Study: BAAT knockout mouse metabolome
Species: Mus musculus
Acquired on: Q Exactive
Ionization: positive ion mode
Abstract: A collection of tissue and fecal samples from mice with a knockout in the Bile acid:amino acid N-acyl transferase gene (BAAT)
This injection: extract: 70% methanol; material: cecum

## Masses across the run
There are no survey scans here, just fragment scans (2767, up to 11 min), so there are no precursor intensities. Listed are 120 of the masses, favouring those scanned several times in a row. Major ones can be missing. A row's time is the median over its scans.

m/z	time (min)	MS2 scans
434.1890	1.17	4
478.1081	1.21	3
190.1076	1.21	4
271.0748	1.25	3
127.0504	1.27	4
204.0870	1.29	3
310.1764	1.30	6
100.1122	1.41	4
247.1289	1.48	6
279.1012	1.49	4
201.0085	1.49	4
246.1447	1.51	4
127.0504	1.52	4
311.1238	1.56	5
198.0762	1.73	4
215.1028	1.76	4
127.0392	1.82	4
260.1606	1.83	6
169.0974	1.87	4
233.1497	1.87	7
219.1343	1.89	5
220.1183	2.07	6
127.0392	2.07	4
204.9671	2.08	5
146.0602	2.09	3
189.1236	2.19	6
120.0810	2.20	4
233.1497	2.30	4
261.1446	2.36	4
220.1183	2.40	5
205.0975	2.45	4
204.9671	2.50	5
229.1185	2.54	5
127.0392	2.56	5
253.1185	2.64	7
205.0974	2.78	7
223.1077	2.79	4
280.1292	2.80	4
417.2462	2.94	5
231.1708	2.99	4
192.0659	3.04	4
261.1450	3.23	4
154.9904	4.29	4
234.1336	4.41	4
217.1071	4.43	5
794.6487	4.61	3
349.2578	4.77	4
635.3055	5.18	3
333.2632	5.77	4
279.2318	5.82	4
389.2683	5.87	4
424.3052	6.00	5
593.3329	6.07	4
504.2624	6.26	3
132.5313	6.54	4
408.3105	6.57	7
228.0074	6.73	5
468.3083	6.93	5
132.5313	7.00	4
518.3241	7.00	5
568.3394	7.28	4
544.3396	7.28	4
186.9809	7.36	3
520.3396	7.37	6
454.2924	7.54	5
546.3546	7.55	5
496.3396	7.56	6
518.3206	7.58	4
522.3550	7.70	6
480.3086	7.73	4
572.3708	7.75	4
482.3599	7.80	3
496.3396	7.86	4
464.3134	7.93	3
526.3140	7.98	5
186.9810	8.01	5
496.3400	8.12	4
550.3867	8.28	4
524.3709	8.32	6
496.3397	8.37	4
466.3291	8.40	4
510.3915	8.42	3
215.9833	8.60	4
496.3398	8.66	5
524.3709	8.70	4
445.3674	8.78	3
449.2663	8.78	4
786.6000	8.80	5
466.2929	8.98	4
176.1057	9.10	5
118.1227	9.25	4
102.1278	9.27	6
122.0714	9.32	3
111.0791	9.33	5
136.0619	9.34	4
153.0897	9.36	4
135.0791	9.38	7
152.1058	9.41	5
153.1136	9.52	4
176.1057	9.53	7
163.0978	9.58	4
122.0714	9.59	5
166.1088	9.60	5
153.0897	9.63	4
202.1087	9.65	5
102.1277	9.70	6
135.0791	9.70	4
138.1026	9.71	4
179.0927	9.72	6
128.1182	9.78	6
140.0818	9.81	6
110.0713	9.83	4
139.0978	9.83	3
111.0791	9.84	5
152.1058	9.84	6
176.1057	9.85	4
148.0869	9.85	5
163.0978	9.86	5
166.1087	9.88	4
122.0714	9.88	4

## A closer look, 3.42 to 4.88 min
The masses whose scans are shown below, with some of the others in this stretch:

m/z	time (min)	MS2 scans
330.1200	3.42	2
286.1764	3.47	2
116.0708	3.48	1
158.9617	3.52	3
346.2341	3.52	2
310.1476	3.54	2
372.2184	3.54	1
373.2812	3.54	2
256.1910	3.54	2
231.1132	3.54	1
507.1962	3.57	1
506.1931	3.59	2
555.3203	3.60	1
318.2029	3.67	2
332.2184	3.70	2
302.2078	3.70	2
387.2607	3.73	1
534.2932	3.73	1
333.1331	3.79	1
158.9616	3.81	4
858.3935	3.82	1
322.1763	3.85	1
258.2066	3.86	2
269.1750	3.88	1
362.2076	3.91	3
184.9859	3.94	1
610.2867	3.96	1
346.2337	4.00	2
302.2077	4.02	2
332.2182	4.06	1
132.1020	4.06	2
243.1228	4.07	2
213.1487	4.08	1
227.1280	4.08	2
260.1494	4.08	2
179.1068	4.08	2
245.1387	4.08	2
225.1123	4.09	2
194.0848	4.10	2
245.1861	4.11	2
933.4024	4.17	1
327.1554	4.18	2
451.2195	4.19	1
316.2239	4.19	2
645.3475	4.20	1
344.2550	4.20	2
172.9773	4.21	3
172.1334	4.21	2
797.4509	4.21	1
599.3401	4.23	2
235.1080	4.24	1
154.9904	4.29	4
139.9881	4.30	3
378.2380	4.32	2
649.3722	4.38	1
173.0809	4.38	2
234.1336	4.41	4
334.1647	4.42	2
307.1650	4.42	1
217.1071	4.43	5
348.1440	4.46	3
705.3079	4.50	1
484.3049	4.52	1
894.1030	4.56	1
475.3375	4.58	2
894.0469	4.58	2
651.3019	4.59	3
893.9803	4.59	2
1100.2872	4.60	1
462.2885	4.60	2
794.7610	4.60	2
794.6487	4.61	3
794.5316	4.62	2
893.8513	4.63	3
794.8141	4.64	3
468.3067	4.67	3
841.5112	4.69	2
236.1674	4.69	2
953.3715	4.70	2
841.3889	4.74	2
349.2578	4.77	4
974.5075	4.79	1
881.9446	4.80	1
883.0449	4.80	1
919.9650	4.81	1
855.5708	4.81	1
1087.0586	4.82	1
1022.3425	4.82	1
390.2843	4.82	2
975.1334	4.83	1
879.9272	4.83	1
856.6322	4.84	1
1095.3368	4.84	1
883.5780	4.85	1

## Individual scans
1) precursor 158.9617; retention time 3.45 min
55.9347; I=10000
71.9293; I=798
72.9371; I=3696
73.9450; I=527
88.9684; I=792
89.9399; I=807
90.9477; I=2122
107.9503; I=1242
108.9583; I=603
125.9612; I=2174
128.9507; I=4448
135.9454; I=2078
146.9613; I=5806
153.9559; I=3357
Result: Reads as salt cluster ion.

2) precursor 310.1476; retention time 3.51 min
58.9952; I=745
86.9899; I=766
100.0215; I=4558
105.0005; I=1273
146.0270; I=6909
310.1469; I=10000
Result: Ranked ion formulas (unconfirmed): C16H24NO3S+, score 0.88. If right, neutral C16H23NO3S, [M+H]+. Under C16H24NO3S+: fragments: 146.0270 C5H8NO2S+, 105.0005 C3H5O2S+, 100.0215 C4H6NS+, 86.9899 C3H3OS+, 58.9952 C2H3S+.

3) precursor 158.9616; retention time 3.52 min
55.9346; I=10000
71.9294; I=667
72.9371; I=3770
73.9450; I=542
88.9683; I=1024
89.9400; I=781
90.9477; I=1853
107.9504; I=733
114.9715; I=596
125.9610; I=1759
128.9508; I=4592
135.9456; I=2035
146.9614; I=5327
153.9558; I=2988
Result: Reads as salt cluster ion.

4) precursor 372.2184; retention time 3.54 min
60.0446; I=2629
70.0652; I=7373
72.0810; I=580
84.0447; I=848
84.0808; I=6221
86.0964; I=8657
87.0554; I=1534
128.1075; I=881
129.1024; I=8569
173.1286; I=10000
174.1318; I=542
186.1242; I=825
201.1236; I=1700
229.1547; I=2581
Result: By mass alone: 129.1024 C6H13N2O+, 128.1075 C7H14NO+, 87.0554 C3H7N2O+, 86.0964 C5H12N+, 84.0808 C5H10N+, 84.0447 C4H6NO+, 72.0810 C4H10N+, 70.0652 C4H8N+, 60.0446 C2H6NO+. Often a marker: 86.0964 (leucine or isoleucine immonium), 84.0808 (lysine or pipecolate immonium), 70.0652 (proline immonium); isomers are possible.

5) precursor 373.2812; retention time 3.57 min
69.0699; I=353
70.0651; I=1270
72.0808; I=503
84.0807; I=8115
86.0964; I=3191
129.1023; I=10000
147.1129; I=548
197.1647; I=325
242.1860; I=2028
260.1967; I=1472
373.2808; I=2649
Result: Tentatively Lys-Ile-Leu, CCC(C)C(NC(=O)C(N)CCCCN)C(=O)NC(CC(C)C)C(=O)O or a related isomer (C18H36N4O4, [M+H]+).
Peak formulas, by exact mass:
70.0651 C4H8N+
72.0808 C4H10N+
84.0807 C5H10N+
86.0964 C5H12N+
129.1023 C6H13N2O+
147.1129 C6H15N2O2+
242.1860 C12H24N3O2+
260.1967 C12H26N3O3+
373.2808 precursor

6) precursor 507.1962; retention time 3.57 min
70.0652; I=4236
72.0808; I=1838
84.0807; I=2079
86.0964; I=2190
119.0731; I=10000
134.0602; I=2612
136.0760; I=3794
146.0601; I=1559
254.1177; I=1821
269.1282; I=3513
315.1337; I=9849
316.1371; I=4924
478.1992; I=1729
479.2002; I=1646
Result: Ion formula probably C27H28N3O7+. What was isolated is the M+1 isotope of that ion.

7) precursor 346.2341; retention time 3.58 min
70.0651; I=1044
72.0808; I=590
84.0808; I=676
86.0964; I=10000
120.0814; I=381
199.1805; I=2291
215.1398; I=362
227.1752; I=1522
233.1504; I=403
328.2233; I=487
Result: Tentatively Leu-Leu-Thr, CC(C)CC(N)C(=O)NC(CC(C)C)C(=O)NC(C(=O)O)C(C)O or a related isomer (C16H31N3O5, [M+H]+).
Peak formulas, by exact mass:
70.0651 C4H8N+
72.0808 C4H10N+
84.0808 C5H10N+
86.0964 C5H12N+
199.1805 C11H23N2O+
227.1752 C12H23N2O2+
233.1504 C10H21N2O4+
328.2233 C16H30N3O4+ (H2O lost)

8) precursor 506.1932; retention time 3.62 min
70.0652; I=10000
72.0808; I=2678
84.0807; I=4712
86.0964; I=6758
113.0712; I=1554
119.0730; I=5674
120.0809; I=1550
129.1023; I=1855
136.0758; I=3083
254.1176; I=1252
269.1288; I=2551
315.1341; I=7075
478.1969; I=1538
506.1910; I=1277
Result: Likely formula C27H27N3O7 ([M+H]+, ion C27H28N3O7+).
Peak formulas, by exact mass:
70.0652 C4H8N+
72.0808 C4H10N+
84.0807 C5H10N+
86.0964 C5H12N+
113.0712 C5H9N2O+
119.0730 C8H9N+•
120.0809 C8H10N+
129.1023 C6H13N2O+
136.0758 C8H10NO+
254.1176 C16H16NO2+
269.1288 C16H17N2O2+
315.1341 C17H19N2O4+
478.1969 C26H28N3O6+ (CO lost)
506.1910 precursor
Structure candidates for C27H27N3O7 [M+H]+, most likely first:
NC1Cc2ccc(O)c(c2)Oc2ccc(cc2)CC(C(=O)O)NC(=O)C(Cc2ccc(O)cc2)NC1=O (in silico) (0.12)
none of these (0.88)

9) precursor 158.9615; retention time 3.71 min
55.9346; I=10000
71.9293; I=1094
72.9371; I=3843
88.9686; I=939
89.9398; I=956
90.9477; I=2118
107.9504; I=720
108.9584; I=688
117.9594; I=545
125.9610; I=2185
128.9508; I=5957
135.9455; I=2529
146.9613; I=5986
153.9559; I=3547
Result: Reads as salt cluster ion.

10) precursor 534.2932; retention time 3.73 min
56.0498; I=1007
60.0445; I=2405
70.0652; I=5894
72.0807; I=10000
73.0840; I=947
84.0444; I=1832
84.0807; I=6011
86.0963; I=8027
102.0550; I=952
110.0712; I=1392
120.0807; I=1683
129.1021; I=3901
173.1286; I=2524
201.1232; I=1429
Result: By mass alone: 173.1286 C8H17N2O2+, 129.1021 C6H13N2O+, 120.0807 C8H10N+, 110.0712 C5H8N3+, 102.0550 C4H8NO2+, 86.0963 C5H12N+, 84.0807 C5H10N+, 84.0444 C4H6NO+, 72.0807 C4H10N+, 70.0652 C4H8N+, 60.0445 C2H6NO+, 56.0498 C3H6N+. Often a marker: 120.0807 (phenylalanine immonium), 86.0963 (leucine or isoleucine immonium), 84.0807 (lysine or pipecolate immonium); isomers are possible.

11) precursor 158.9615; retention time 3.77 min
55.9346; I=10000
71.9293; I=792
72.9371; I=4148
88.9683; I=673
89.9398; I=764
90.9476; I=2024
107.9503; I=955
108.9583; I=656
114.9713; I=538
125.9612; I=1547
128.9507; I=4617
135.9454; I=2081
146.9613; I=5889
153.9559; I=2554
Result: Reads as salt cluster ion.

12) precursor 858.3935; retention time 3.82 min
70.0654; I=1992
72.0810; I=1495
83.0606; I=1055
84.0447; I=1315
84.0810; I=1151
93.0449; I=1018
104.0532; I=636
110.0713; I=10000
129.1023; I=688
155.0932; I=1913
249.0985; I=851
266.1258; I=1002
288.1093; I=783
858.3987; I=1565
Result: Ion formula probably C35H60N11O10S2+.
Peak formulas, by exact mass:
70.0654 C4H8N+
72.0810 C4H10N+
83.0606 C4H7N2+
84.0447 C4H6NO+
84.0810 C5H10N+
93.0449 C5H5N2+
104.0532 C4H10NS+
110.0713 C5H8N3+
129.1023 C6H13N2O+
155.0932 C6H11N4O+
858.3987 precursor

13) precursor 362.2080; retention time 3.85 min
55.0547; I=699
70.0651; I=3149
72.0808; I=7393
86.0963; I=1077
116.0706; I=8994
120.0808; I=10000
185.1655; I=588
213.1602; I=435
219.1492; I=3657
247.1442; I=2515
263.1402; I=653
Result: Likely formula C19H27N3O4 ([M+H]+, ion C19H28N3O4+). Class: Carboxylic acids and derivatives.
Peak formulas, by exact mass:
55.0547 C4H7+
70.0651 C4H8N+
72.0808 C4H10N+
86.0963 C5H12N+
116.0706 C5H10NO2+
120.0808 C8H10N+
185.1655 C10H21N2O+
213.1602 C11H21N2O2+
219.1492 C13H19N2O+
247.1442 C14H19N2O2+
Structure candidates for C19H27N3O4 [M+H]+, most likely first:
Val-Phe-Pro, CC(C)C(N)C(=O)NC(Cc1ccccc1)C(=O)N1CCCC1C(=O)O (0.43)
none of these (0.57)

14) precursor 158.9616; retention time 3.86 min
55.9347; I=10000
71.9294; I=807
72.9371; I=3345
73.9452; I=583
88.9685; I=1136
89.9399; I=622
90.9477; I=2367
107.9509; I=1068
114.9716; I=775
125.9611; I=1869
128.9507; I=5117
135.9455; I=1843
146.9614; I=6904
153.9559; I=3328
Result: Reads as salt cluster ion.

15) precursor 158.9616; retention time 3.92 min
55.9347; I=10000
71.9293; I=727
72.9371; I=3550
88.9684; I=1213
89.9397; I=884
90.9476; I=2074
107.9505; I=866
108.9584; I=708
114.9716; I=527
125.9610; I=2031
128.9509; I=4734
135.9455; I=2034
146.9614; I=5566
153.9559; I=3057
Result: Reads as salt cluster ion.

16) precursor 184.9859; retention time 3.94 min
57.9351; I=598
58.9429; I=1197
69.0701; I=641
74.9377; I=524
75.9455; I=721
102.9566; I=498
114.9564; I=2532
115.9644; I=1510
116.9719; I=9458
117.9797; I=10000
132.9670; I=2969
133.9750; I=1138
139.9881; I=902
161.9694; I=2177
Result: Reads as inorganic or metal-containing ion.

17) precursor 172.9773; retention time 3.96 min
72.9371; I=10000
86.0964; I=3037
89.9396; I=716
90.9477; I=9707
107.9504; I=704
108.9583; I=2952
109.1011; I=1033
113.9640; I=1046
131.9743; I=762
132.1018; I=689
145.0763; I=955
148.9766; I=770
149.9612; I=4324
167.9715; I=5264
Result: Reads as inorganic or metal-containing ion.

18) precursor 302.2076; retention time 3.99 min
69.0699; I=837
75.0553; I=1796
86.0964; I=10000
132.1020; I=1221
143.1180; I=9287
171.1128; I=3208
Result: Likely formula C14H27N3O4 ([M+H]+, ion C14H28N3O4+).
Peak formulas, by exact mass:
69.0699 C5H9+
75.0553 C2H7N2O+
86.0964 C5H12N+
132.1020 C6H14NO2+
143.1180 C7H15N2O+
171.1128 C8H15N2O2+
Structure candidates for C14H27N3O4 [M+H]+, most likely first:
Gly-Ile-Ile, CCC(C)C(NC(=O)C(NC(=O)CN)C(C)CC)C(=O)O (0.17)
Gly-Leu-Ile, CCC(C)C(NC(=O)C(CC(C)C)NC(=O)CN)C(=O)O (0.05)
Gly-Ile-Leu, CCC(C)C(NC(=O)CN)C(=O)NC(CC(C)C)C(=O)O (0.04)
none of these (0.74)

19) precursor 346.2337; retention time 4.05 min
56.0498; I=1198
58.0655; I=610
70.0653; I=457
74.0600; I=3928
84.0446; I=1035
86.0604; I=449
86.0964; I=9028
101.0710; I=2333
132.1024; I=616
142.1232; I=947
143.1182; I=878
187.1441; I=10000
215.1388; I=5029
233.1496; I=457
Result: Likely formula C16H31N3O5 ([M+H]+, ion C16H32N3O5+). Class: Polypeptides.
Peak formulas, by exact mass:
56.0498 C3H6N+
58.0655 C3H8N+
70.0653 C4H8N+
74.0600 C3H8NO+
84.0446 C4H6NO+
86.0604 C4H8NO+
86.0964 C5H12N+
101.0710 C4H9N2O+
132.1024 C6H14NO2+
142.1232 C8H16NO+
143.1182 C7H15N2O+
187.1441 C9H19N2O2+
215.1388 C10H19N2O3+
233.1496 C10H21N2O4+
Structure candidates for C16H31N3O5 [M+H]+, most likely first:
Thr-Ile-Ile, CCC(C)C(NC(=O)C(NC(=O)C(N)C(C)O)C(C)CC)C(=O)O (0.13)
Thr-Ile-Leu, CCC(C)C(NC(=O)C(N)C(C)O)C(=O)NC(CC(C)C)C(=O)O (0.07)
Thr-Leu-Ile, CCC(C)C(NC(=O)C(CC(C)C)NC(=O)C(N)C(C)O)C(=O)O (0.05)
none of these (0.75)

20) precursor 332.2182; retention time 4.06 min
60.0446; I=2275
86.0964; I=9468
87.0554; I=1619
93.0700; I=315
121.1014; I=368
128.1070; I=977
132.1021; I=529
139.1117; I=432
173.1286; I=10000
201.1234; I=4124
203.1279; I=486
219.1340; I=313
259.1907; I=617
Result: Likely formula C15H29N3O5 ([M+H]+, ion C15H30N3O5+).
Peak formulas, by exact mass:
60.0446 C2H6NO+
86.0964 C5H12N+
87.0554 C3H7N2O+
128.1070 C7H14NO+
132.1021 C6H14NO2+
139.1117 C9H15O+
173.1286 C8H17N2O2+
201.1234 C9H17N2O3+
259.1907 C14H27O4+ (CH3N3O lost)
Structure candidates for C15H29N3O5 [M+H]+, most likely first:
Ser-Ile-Ile, CCC(C)C(NC(=O)C(NC(=O)C(N)CO)C(C)CC)C(=O)O (0.16)
Ser-Ile-Leu, CCC(C)C(NC(=O)C(N)CO)C(=O)NC(CC(C)C)C(=O)O (0.10)
Ser-Leu-Leu, CC(C)CC(NC(=O)C(CC(C)C)NC(=O)C(N)CO)C(=O)O (0.04)
Ser-Leu-Ile, CCC(C)C(NC(=O)C(CC(C)C)NC(=O)C(N)CO)C(=O)O (0.04)
none of these (0.66)

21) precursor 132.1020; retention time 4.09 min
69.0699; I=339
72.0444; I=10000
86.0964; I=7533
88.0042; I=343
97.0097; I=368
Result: Tentatively Leucine, CC(C)CC(N)C(=O)O or a related isomer (C6H13NO2, [M+H]+). Class: Carboxylic acids and derivatives.
Peak formulas, by exact mass:
72.0444 C3H6NO+ (C3H8O lost)
86.0964 C5H12N+ (CH2O2 lost)

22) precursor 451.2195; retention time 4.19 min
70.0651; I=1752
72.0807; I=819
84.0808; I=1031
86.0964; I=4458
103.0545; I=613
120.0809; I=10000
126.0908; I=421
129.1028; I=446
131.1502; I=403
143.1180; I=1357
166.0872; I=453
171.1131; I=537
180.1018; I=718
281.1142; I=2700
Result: Likely formula C21H30N4O7 ([M+H]+, ion C21H31N4O7+). A better scan would help confirm this.
Peak formulas, by exact mass:
70.0651 C4H8N+
72.0807 C4H10N+
84.0808 C5H10N+
86.0964 C5H12N+
103.0545 C8H7+
120.0809 C8H10N+
126.0908 C7H12NO+
129.1028 C6H13N2O+
143.1180 C7H15N2O+
166.0872 C9H12NO2+
171.1131 C8H15N2O2+
180.1018 C10H14NO2+
281.1142 C13H17N2O5+

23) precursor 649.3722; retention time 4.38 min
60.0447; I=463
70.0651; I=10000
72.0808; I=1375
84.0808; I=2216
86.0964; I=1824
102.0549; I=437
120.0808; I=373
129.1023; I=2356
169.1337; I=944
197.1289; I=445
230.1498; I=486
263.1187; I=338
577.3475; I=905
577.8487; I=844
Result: By mass alone: 169.1337 C9H17N2O+, 129.1023 C6H13N2O+, 86.0964 C5H12N+, 84.0808 C5H10N+, 72.0808 C4H10N+, 70.0651 C4H8N+. Often a marker: 86.0964 (leucine or isoleucine immonium), 84.0808 (lysine or pipecolate immonium), 70.0651 (proline immonium); isomers are possible.

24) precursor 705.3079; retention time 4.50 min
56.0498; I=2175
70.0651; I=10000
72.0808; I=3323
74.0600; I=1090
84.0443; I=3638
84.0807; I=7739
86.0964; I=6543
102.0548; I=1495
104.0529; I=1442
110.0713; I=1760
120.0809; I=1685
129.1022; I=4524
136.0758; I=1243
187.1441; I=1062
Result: By mass alone: 136.0758 C8H10NO+, 129.1022 C6H13N2O+, 120.0809 C8H10N+, 110.0713 C5H8N3+, 102.0548 C4H8NO2+, 86.0964 C5H12N+, 84.0807 C5H10N+, 84.0443 C4H6NO+, 74.0600 C3H8NO+, 72.0808 C4H10N+, 70.0651 C4H8N+, 56.0498 C3H6N+. Often a marker: 120.0809 (phenylalanine immonium), 110.0713 (histidine immonium), 86.0964 (leucine or isoleucine immonium); isomers are possible.

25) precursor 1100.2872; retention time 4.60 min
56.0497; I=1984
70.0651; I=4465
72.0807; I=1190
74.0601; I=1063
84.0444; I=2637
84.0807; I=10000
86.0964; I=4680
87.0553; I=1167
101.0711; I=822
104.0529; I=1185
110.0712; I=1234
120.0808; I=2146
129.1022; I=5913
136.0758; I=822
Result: By mass alone: 136.0758 C8H10NO+, 129.1022 C6H13N2O+, 120.0808 C8H10N+, 110.0712 C5H8N3+, 101.0711 C4H9N2O+, 87.0553 C3H7N2O+, 86.0964 C5H12N+, 84.0807 C5H10N+, 84.0444 C4H6NO+, 74.0601 C3H8NO+, 72.0807 C4H10N+, 70.0651 C4H8N+, 56.0497 C3H6N+. Often a marker: 120.0808 (phenylalanine immonium), 86.0964 (leucine or isoleucine immonium), 84.0807 (lysine or pipecolate immonium); isomers are possible.

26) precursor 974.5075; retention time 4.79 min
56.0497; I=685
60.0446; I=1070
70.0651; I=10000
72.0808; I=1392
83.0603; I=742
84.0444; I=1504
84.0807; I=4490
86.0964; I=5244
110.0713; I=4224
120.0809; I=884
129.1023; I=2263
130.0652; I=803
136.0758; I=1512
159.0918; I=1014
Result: By mass alone: 159.0918 C10H11N2+, 136.0758 C8H10NO+, 130.0652 C9H8N+, 129.1023 C6H13N2O+, 120.0809 C8H10N+, 110.0713 C5H8N3+, 86.0964 C5H12N+, 84.0807 C5H10N+, 84.0444 C4H6NO+, 83.0603 C4H7N2+, 72.0808 C4H10N+, 70.0651 C4H8N+, 60.0446 C2H6NO+, 56.0497 C3H6N+. Often a marker: 136.0758 (tyrosine immonium), 110.0713 (histidine immonium), 86.0964 (leucine or isoleucine immonium); isomers are possible.

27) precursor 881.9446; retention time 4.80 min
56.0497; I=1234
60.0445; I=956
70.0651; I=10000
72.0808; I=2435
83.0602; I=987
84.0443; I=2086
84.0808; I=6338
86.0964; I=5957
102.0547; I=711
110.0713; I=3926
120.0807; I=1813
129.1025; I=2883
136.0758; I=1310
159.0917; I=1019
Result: By mass alone: 159.0917 C10H11N2+, 136.0758 C8H10NO+, 129.1025 C6H13N2O+, 120.0807 C8H10N+, 110.0713 C5H8N3+, 102.0547 C4H8NO2+, 86.0964 C5H12N+, 84.0808 C5H10N+, 84.0443 C4H6NO+, 83.0602 C4H7N2+, 72.0808 C4H10N+, 70.0651 C4H8N+, 60.0445 C2H6NO+, 56.0497 C3H6N+. Often a marker: 120.0807 (phenylalanine immonium), 110.0713 (histidine immonium), 86.0964 (leucine or isoleucine immonium); isomers are possible.

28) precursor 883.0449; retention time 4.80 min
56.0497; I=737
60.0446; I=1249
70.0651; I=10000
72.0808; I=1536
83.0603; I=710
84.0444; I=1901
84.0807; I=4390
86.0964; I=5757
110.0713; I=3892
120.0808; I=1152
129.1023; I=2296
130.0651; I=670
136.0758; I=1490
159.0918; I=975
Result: By mass alone: 159.0918 C10H11N2+, 136.0758 C8H10NO+, 130.0651 C9H8N+, 129.1023 C6H13N2O+, 120.0808 C8H10N+, 110.0713 C5H8N3+, 86.0964 C5H12N+, 84.0807 C5H10N+, 84.0444 C4H6NO+, 83.0603 C4H7N2+, 72.0808 C4H10N+, 70.0651 C4H8N+, 60.0446 C2H6NO+, 56.0497 C3H6N+. Often a marker: 110.0713 (histidine immonium), 86.0964 (leucine or isoleucine immonium), 84.0807 (lysine or pipecolate immonium); isomers are possible.

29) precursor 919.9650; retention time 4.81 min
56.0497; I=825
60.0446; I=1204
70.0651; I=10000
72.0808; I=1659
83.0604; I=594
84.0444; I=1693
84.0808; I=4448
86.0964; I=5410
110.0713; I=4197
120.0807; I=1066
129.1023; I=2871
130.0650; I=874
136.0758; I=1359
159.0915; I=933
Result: By mass alone: 159.0915 C10H11N2+, 136.0758 C8H10NO+, 130.0650 C9H8N+, 129.1023 C6H13N2O+, 120.0807 C8H10N+, 110.0713 C5H8N3+, 86.0964 C5H12N+, 84.0808 C5H10N+, 84.0444 C4H6NO+, 83.0604 C4H7N2+, 72.0808 C4H10N+, 70.0651 C4H8N+, 60.0446 C2H6NO+, 56.0497 C3H6N+. Often a marker: 110.0713 (histidine immonium), 86.0964 (leucine or isoleucine immonium), 84.0808 (lysine or pipecolate immonium); isomers are possible.

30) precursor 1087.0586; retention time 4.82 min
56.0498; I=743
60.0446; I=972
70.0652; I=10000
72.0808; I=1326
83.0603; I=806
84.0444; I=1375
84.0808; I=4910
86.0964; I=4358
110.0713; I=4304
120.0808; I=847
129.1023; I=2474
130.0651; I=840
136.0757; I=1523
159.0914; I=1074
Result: By mass alone: 159.0914 C10H11N2+, 136.0757 C8H10NO+, 130.0651 C9H8N+, 129.1023 C6H13N2O+, 120.0808 C8H10N+, 110.0713 C5H8N3+, 86.0964 C5H12N+, 84.0808 C5H10N+, 84.0444 C4H6NO+, 83.0603 C4H7N2+, 72.0808 C4H10N+, 70.0652 C4H8N+, 60.0446 C2H6NO+, 56.0498 C3H6N+. Often a marker: 136.0757 (tyrosine immonium), 110.0713 (histidine immonium), 86.0964 (leucine or isoleucine immonium); isomers are possible.

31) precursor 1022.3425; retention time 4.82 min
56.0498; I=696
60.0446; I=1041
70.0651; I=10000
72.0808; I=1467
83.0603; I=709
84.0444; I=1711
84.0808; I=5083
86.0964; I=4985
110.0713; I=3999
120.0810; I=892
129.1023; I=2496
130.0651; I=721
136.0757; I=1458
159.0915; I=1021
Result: By mass alone: 159.0915 C10H11N2+, 136.0757 C8H10NO+, 130.0651 C9H8N+, 129.1023 C6H13N2O+, 120.0810 C8H10N+, 110.0713 C5H8N3+, 86.0964 C5H12N+, 84.0808 C5H10N+, 84.0444 C4H6NO+, 83.0603 C4H7N2+, 72.0808 C4H10N+, 70.0651 C4H8N+, 60.0446 C2H6NO+, 56.0498 C3H6N+. Often a marker: 110.0713 (histidine immonium), 86.0964 (leucine or isoleucine immonium), 84.0808 (lysine or pipecolate immonium); isomers are possible.

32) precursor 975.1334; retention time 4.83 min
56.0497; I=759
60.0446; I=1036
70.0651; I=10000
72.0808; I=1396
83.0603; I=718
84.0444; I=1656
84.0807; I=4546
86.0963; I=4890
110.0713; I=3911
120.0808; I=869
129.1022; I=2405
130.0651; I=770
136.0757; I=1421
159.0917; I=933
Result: By mass alone: 159.0917 C10H11N2+, 136.0757 C8H10NO+, 130.0651 C9H8N+, 129.1022 C6H13N2O+, 120.0808 C8H10N+, 110.0713 C5H8N3+, 86.0963 C5H12N+, 84.0807 C5H10N+, 84.0444 C4H6NO+, 83.0603 C4H7N2+, 72.0808 C4H10N+, 70.0651 C4H8N+, 60.0446 C2H6NO+, 56.0497 C3H6N+. Often a marker: 110.0713 (histidine immonium), 86.0963 (leucine or isoleucine immonium), 84.0807 (lysine or pipecolate immonium); isomers are possible.

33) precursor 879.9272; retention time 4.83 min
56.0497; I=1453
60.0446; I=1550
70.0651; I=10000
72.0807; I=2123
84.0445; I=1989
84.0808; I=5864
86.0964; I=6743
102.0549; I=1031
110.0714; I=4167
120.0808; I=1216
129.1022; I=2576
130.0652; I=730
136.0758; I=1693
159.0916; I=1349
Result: By mass alone: 159.0916 C10H11N2+, 136.0758 C8H10NO+, 130.0652 C9H8N+, 129.1022 C6H13N2O+, 120.0808 C8H10N+, 110.0714 C5H8N3+, 102.0549 C4H8NO2+, 86.0964 C5H12N+, 84.0808 C5H10N+, 84.0445 C4H6NO+, 72.0807 C4H10N+, 70.0651 C4H8N+, 60.0446 C2H6NO+, 56.0497 C3H6N+. Often a marker: 136.0758 (tyrosine immonium), 110.0714 (histidine immonium), 86.0964 (leucine or isoleucine immonium); isomers are possible.

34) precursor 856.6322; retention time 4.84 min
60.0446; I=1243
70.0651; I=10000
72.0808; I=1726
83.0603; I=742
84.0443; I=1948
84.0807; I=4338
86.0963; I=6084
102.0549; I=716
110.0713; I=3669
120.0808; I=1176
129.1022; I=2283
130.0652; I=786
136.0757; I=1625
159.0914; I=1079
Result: By mass alone: 159.0914 C10H11N2+, 136.0757 C8H10NO+, 130.0652 C9H8N+, 129.1022 C6H13N2O+, 120.0808 C8H10N+, 110.0713 C5H8N3+, 102.0549 C4H8NO2+, 86.0963 C5H12N+, 84.0807 C5H10N+, 84.0443 C4H6NO+, 83.0603 C4H7N2+, 72.0808 C4H10N+, 70.0651 C4H8N+, 60.0446 C2H6NO+. Often a marker: 136.0757 (tyrosine immonium), 110.0713 (histidine immonium), 86.0963 (leucine or isoleucine immonium); isomers are possible.

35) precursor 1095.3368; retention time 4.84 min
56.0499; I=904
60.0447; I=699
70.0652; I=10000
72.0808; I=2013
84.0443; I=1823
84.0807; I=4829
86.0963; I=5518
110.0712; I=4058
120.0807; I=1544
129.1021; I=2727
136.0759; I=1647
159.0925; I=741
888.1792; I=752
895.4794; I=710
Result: By mass alone: 136.0759 C8H10NO+, 129.1021 C6H13N2O+, 120.0807 C8H10N+, 110.0712 C5H8N3+, 86.0963 C5H12N+, 84.0807 C5H10N+, 84.0443 C4H6NO+, 72.0808 C4H10N+, 70.0652 C4H8N+, 60.0447 C2H6NO+, 56.0499 C3H6N+. Often a marker: 136.0759 (tyrosine immonium), 120.0807 (phenylalanine immonium), 110.0712 (histidine immonium); isomers are possible.

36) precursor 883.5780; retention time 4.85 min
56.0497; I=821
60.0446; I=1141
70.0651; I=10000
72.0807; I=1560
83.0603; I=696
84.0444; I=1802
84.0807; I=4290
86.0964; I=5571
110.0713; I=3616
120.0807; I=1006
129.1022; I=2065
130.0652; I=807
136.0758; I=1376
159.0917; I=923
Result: By mass alone: 159.0917 C10H11N2+, 136.0758 C8H10NO+, 130.0652 C9H8N+, 129.1022 C6H13N2O+, 120.0807 C8H10N+, 110.0713 C5H8N3+, 86.0964 C5H12N+, 84.0807 C5H10N+, 84.0444 C4H6NO+, 83.0603 C4H7N2+, 72.0807 C4H10N+, 70.0651 C4H8N+, 60.0446 C2H6NO+, 56.0497 C3H6N+. Often a marker: 110.0713 (histidine immonium), 86.0964 (leucine or isoleucine immonium), 84.0807 (lysine or pipecolate immonium); isomers are possible.

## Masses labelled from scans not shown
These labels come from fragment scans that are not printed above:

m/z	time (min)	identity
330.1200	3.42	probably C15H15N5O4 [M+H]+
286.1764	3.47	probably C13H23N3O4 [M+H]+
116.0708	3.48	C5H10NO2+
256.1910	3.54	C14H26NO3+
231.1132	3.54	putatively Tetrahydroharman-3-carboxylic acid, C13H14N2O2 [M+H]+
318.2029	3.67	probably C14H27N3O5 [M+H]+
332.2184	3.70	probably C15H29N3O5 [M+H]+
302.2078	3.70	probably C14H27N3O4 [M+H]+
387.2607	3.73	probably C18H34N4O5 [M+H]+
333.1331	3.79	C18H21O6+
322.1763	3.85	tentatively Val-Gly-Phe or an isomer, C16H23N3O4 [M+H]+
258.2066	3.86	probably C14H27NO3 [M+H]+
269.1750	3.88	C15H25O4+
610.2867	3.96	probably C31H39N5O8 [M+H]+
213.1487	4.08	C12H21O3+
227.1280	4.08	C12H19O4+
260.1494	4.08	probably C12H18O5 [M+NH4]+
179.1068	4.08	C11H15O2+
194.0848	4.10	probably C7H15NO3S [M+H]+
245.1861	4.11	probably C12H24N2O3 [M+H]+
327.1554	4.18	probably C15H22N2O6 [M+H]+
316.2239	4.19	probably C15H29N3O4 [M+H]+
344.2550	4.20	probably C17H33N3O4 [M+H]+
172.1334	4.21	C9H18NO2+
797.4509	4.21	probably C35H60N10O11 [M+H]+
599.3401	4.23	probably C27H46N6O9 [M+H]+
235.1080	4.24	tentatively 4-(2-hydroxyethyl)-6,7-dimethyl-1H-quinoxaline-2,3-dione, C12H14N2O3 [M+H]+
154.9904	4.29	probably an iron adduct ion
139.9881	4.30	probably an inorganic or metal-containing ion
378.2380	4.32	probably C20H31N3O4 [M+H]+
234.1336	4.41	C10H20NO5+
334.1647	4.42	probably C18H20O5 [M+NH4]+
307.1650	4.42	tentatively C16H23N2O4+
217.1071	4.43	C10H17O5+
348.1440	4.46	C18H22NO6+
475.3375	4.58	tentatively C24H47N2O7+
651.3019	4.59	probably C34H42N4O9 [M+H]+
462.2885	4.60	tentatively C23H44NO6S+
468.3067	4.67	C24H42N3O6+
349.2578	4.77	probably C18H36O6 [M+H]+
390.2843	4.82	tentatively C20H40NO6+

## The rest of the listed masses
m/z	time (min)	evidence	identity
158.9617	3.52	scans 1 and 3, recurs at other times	probably a salt cluster ion (perhaps background, or a peak's tail)
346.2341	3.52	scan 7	tentatively Leu-Leu-Thr or an isomer, C16H31N3O5 [M+H]+
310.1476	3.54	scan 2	unassigned
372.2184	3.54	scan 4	unassigned
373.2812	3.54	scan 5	tentatively Lys-Ile-Leu or an isomer, C18H36N4O4 [M+H]+
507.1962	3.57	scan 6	perhaps an isotope peak of C27H28N3O7+
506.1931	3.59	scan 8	probably C27H27N3O7 [M+H]+
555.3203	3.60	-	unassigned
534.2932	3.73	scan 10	unassigned
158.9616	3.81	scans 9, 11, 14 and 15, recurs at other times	probably a salt cluster ion (perhaps background, or a peak's tail)
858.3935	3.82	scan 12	tentatively C35H60N11O10S2+
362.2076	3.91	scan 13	probably C19H27N3O4 [M+H]+
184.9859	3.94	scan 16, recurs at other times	probably an inorganic or metal-containing ion (perhaps background, or a peak's tail)
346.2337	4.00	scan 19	probably C16H31N3O5 [M+H]+
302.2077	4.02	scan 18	probably C14H27N3O4 [M+H]+
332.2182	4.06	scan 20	probably C15H29N3O5 [M+H]+
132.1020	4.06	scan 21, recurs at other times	tentatively Leucine or an isomer, C6H13NO2 [M+H]+ (perhaps background, or a peak's tail)
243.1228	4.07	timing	probably [M+H]+ of the molecule that gives 260.1494 (C12H18O5)
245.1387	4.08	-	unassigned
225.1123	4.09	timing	probably [M+H-H2O]+ of the molecule that gives 260.1494 (C12H18O5)
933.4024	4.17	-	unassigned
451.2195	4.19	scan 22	probably C21H30N4O7 [M+H]+
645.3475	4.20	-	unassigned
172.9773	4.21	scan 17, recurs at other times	probably an inorganic or metal-containing ion (perhaps background, or a peak's tail)
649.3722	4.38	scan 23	unassigned
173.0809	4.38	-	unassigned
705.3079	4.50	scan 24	unassigned
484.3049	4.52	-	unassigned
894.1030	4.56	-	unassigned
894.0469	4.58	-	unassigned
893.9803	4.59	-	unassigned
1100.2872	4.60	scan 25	unassigned
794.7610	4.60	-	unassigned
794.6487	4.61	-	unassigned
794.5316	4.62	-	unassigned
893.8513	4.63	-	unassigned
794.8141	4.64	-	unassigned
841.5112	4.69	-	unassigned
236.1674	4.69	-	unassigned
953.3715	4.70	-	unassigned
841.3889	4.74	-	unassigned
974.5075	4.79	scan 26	unassigned
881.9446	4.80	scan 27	unassigned
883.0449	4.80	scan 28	unassigned
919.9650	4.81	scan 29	unassigned
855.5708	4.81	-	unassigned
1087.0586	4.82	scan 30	unassigned
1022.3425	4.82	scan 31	unassigned
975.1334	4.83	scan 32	unassigned
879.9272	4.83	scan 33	unassigned
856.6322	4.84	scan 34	unassigned
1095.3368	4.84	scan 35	unassigned
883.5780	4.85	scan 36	unassigned

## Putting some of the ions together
- At 4.08 min, 3 masses probably come from one molecule, C12H18O5: 260.1494 [M+NH4]+, 243.1228 [M+H]+ and 225.1123 [M+H-H2O]+.